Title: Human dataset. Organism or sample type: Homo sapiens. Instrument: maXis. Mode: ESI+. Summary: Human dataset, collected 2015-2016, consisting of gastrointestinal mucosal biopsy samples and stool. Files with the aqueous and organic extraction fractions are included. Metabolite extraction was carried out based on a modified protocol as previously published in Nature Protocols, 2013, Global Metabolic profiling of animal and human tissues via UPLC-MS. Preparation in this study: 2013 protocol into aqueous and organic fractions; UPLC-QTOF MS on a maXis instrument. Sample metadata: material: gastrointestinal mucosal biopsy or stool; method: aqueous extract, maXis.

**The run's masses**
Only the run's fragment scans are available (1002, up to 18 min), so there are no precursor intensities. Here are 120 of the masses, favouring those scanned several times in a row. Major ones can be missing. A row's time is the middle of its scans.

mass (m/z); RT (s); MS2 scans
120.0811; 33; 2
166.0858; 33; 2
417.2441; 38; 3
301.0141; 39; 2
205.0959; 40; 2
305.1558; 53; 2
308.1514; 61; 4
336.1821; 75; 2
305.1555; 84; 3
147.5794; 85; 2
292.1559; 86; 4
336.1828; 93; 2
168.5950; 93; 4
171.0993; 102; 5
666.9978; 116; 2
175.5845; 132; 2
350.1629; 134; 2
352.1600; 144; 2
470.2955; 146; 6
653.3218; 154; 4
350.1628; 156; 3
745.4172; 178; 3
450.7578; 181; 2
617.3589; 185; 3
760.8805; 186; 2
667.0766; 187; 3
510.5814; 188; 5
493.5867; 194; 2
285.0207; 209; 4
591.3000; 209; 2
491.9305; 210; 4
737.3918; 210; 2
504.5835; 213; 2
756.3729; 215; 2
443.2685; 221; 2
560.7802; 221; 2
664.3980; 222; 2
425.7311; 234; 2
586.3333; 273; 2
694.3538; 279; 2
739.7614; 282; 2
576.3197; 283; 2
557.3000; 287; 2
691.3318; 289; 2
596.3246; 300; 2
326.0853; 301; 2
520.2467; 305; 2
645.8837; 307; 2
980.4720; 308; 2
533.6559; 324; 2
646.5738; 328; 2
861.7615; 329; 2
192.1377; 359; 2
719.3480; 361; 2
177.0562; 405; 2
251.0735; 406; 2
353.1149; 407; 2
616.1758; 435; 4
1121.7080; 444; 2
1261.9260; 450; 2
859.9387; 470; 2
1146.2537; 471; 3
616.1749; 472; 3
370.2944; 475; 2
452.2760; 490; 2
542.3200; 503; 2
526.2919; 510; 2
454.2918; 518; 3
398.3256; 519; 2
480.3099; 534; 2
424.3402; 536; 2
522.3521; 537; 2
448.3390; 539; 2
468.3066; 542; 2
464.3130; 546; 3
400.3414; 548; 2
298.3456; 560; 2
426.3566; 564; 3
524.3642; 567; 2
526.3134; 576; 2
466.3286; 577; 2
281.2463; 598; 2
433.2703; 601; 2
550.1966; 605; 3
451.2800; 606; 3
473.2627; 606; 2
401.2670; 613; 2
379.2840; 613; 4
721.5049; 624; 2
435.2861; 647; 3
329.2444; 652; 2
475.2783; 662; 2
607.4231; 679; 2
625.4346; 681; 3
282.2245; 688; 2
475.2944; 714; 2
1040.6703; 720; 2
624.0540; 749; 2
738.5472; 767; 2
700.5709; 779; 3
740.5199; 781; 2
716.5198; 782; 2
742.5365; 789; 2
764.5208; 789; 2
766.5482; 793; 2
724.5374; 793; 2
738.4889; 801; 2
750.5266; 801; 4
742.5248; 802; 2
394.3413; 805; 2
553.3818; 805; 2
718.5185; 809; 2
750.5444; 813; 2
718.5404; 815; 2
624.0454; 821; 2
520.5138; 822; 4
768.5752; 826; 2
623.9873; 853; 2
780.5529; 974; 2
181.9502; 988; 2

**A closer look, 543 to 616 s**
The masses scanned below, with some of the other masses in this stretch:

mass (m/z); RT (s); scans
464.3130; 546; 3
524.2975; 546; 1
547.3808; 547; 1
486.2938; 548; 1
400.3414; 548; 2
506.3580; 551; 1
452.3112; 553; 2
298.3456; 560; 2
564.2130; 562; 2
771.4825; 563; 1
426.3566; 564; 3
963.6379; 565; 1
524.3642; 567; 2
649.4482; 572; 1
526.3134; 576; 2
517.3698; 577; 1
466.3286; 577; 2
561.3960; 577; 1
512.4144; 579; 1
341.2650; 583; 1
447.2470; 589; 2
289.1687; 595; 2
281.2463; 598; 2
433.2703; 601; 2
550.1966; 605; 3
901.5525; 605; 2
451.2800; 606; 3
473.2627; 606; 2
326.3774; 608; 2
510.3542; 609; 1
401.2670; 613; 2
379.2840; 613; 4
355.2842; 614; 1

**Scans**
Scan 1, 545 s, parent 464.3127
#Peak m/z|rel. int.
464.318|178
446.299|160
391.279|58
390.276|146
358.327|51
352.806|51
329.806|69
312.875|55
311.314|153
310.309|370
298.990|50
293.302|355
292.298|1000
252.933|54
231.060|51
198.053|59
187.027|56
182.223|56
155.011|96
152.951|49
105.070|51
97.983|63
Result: Neutral losses: H2O to 446.299. C23H47NO6P+; most likely C23H46NO6P as [M+H]+. No structure assigned. Likely class: Glycerophospholipids.
Structure candidates for C23H46NO6P [M+H]+, most likely first:
  14% CCCCCC=CCC=CCCCCCCCCNCCOP(=O)(O)OCC(O)CO (in silico)
  86% something else

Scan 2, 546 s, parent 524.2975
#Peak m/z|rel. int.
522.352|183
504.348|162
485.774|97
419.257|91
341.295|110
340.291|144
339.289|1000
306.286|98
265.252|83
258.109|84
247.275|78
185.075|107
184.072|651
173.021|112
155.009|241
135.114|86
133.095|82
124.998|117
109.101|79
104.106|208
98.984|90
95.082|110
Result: Probably LPS 18:1, C24H46NO9P, as [M+H]+.

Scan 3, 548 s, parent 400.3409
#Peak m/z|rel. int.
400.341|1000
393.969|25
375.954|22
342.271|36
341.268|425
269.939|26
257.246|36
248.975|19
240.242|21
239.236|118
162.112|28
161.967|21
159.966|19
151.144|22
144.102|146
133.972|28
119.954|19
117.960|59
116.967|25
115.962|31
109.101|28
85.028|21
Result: The ion is C23H46NO4+. Likely class: Fatty Acyls.

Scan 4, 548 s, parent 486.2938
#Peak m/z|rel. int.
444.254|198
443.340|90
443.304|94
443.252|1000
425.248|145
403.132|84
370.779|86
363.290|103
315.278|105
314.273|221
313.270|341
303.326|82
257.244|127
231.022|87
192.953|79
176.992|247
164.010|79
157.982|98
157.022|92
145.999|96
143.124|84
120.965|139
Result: Comes out with scan 1, and the two masses fit one molecule, C23H46NO6P, as [M+H]+ there and [M+Na]+ here. A weak lead: LPE O-18:2, C23H46NO6P, [M+Na]+.

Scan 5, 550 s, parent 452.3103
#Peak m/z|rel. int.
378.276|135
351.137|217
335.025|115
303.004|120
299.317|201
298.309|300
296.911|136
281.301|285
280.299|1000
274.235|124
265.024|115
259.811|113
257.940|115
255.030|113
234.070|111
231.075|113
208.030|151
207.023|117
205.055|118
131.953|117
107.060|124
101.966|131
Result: The ion is C22H47NO6P+. This scan alone may not settle the call. Much of the strong signal is not assigned to this ion.

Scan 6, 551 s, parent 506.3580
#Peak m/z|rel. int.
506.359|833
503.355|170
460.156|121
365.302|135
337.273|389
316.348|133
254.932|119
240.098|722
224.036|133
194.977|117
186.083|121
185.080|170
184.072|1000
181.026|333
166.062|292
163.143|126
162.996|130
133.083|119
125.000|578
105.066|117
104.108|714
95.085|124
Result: The ion is C26H53NO6P+. Likely class: Glycerophospholipids.

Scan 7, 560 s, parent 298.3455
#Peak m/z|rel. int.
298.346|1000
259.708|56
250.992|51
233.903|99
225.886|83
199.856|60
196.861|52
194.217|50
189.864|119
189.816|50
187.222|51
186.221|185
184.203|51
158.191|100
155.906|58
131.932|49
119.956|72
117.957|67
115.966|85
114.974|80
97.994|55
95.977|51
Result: Tentative composition C20H44N+.

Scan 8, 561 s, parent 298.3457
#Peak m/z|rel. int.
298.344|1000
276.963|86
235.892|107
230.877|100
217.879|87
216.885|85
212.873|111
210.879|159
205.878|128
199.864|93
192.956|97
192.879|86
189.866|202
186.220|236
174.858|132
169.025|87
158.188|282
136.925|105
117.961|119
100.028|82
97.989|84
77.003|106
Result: Tentative composition C20H44N+.

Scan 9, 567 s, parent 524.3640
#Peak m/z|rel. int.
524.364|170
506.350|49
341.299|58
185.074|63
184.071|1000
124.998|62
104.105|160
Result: The ion is C26H55NO7P+. Likely class: Glycerophospholipids.

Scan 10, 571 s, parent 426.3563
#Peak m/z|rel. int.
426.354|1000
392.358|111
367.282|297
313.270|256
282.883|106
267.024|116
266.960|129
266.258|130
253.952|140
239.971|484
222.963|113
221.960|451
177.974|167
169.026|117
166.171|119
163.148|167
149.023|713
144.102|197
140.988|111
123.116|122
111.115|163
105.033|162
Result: Neutral losses: C3H9N to 367.282. The ion is C25H48NO4+. This scan alone may not settle the call.

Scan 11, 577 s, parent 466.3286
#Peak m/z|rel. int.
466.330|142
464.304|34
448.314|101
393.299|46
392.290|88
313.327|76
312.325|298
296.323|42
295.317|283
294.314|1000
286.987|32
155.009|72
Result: The ion is C23H49NO6P+.

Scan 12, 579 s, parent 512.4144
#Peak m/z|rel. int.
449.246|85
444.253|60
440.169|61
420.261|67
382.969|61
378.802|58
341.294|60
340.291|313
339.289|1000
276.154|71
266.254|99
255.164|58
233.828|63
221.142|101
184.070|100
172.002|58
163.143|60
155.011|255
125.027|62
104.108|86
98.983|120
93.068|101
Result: Small ions: 104.108 C5H14NO+. Formula: undetermined. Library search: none.

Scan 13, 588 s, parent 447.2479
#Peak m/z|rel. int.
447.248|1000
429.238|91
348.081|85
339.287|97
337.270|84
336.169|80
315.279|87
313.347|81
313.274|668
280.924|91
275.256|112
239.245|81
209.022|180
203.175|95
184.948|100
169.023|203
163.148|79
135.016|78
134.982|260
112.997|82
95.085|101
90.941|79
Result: Neutral losses: H2O to 429.238. Tentatively CCCCCCCCCCCCCCCC(=O)OCC(O)COP(=O)(O)OC or a related isomer (C20H41O7P, [M+Na]+). Another ion of the same compound would help confirm this.

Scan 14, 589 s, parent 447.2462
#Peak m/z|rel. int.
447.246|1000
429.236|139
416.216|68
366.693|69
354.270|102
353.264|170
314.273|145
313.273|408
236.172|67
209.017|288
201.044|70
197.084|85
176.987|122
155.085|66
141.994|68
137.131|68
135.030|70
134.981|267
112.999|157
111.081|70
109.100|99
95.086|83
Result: Neutral losses: H2O to 429.236. C20H41NaO7P+; most likely C20H41O7P as [M+Na]+. No structure assigned. Another ion of the same compound would help confirm this.

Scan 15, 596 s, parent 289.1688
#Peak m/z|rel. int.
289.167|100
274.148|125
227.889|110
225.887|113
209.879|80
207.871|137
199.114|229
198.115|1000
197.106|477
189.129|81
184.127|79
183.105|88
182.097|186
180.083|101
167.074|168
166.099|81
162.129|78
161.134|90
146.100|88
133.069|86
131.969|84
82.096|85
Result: Tentatively DTPD, Cc1ccccc1Nc1ccc(Nc2ccccc2C)cc1 or a related isomer (C20H20N2, [M+H]+).
Structure candidates for C20H20N2 [M+H]+, most likely first:
  47% DTPD, Cc1ccccc1Nc1ccc(Nc2ccccc2C)cc1
  8% Cc1ccc(Nc2ccc(Nc3ccccc3C)cc2)cc1
  6% 1-N,2-N-bis(2-methylphenyl)benzene-1,2-diamine, Cc1ccccc1Nc1ccccc1Nc1ccccc1C
  3% 1-N,2-N-bis(4-methylphenyl)benzene-1,2-diamine, Cc1ccc(Nc2ccccc2Nc2ccc(C)cc2)cc1
  36% something else

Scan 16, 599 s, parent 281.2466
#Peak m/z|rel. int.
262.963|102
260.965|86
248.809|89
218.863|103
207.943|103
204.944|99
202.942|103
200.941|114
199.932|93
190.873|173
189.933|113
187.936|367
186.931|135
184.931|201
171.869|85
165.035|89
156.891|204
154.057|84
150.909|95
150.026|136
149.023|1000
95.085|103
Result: Tentative composition C18H33O2+. This scan alone may not settle the call. Much of the strong signal is not assigned to this ion.

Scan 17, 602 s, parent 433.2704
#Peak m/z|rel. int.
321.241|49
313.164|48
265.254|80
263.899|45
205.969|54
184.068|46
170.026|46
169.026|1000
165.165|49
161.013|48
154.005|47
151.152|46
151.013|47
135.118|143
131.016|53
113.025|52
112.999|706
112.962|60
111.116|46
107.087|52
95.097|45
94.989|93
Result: Tentative composition C22H42O6P+.
Structure candidates for C22H41O6P [M+H]+, most likely first:
  15% CCCCCCCCC=CCCCCCCCC(=O)OCC1COP(=O)(OC)O1
  85% something else

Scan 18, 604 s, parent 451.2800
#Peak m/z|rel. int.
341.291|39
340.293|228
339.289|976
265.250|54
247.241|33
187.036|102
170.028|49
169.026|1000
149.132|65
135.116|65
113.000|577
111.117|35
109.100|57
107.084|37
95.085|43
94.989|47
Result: Tentatively CCCCCCCCC=CCCCCCCCC(=O)OCC(O)COP(=O)(O)OC or a related isomer (C22H43O7P, [M+H]+). Likely class: Glycerophospholipids.

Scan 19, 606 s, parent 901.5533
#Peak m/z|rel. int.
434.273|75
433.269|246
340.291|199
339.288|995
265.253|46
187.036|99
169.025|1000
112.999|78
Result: Elutes with scan 18, and the two masses fit one molecule, C22H43O7P, as [M+H]+ there and [2M+H]+ here. That would make the ion C44H87O14P2+.

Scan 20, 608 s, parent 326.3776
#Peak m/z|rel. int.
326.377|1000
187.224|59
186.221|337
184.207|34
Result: Tentatively Didecyl-dimethylammonium, CCCCCCCCCC[N+](C)(C)CCCCCCCCCC or a related isomer (C22H48N, [M]+). Likely class: Organonitrogen compounds. This scan alone may not settle the call.

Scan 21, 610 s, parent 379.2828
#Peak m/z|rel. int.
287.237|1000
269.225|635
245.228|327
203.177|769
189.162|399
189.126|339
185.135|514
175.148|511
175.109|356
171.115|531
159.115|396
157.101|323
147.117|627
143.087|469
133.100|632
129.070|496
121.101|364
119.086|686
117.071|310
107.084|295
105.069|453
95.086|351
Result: The ion is C23H39O4+.

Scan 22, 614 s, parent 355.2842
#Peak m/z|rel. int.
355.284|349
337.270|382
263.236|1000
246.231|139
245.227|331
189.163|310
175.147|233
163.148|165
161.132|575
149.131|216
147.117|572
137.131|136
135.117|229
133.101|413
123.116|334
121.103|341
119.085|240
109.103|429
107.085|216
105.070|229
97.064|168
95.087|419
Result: C21H39O4+; most likely C21H38O4 as [M+H]+. No structure assigned.

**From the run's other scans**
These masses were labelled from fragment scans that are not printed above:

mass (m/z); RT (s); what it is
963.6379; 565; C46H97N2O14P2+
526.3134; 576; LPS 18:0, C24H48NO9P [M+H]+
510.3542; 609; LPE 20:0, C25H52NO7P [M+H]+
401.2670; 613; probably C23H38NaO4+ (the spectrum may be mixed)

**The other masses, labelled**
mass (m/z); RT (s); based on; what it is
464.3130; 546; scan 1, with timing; probably [M+H]+ of the molecule that gives 486.2938 (tentatively LPE O-18:2)
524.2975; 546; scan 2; likely LPS 18:1, C24H46NO9P [M+H]+
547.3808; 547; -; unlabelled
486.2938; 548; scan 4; tentatively LPE O-18:2, C23H46NO6P [M+Na]+
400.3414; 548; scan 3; C23H46NO4+
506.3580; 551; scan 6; C26H53NO6P+
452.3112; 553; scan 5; probably C22H47NO6P+ (the spectrum may be mixed)
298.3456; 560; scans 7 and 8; tentatively C20H44N+
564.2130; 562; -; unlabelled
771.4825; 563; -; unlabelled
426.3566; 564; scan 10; probably C25H48NO4+
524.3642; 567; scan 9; C26H55NO7P+
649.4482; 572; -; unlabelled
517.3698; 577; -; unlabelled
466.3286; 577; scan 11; C23H49NO6P+
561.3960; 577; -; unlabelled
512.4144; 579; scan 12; unlabelled
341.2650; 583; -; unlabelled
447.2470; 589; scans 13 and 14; tentatively CCCCCCCCCCCCCCCC(=O)OCC(O)COP(=O)(O)OC or an isomer, C20H41O7P [M+Na]+
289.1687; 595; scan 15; tentatively DTPD or an isomer, C20H20N2 [M+H]+, usually a lab contaminant
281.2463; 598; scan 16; tentatively C18H33O2+ (the spectrum may be mixed)
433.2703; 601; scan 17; tentatively C22H42O6P+
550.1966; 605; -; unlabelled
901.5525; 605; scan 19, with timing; probably [2M+H]+ of the molecule that gives 451.2800 (tentatively CCCCCCCCC=CCCCCCCCC(=O)OCC(O)COP(=O)(O)OC or an isomer)
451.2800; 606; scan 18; tentatively CCCCCCCCC=CCCCCCCCC(=O)OCC(O)COP(=O)(O)OC or an isomer, C22H43O7P [M+H]+
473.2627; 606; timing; probably [M+Na]+ of the molecule that gives 451.2800 (tentatively CCCCCCCCC=CCCCCCCCC(=O)OCC(O)COP(=O)(O)OC or an isomer)
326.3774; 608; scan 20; tentatively Didecyl-dimethylammonium or an isomer, C22H48N [M]+, usually a lab contaminant
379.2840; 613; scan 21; C23H39O4+
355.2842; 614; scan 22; probably C21H38O4 [M+H]+

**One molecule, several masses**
- At 548 s, 2 masses probably come from one molecule, tentatively LPE O-18:2 (C23H46NO6P): 486.2938 [M+Na]+ and 464.3130 [M+H]+.
- At 606 s, 3 masses probably come from one molecule, tentatively CCCCCCCCC=CCCCCCCCC(=O)OCC(O)COP(=O)(O)OC or an isomer (C22H43O7P): 451.2800 [M+H]+, 473.2627 [M+Na]+ and 901.5525 [2M+H]+.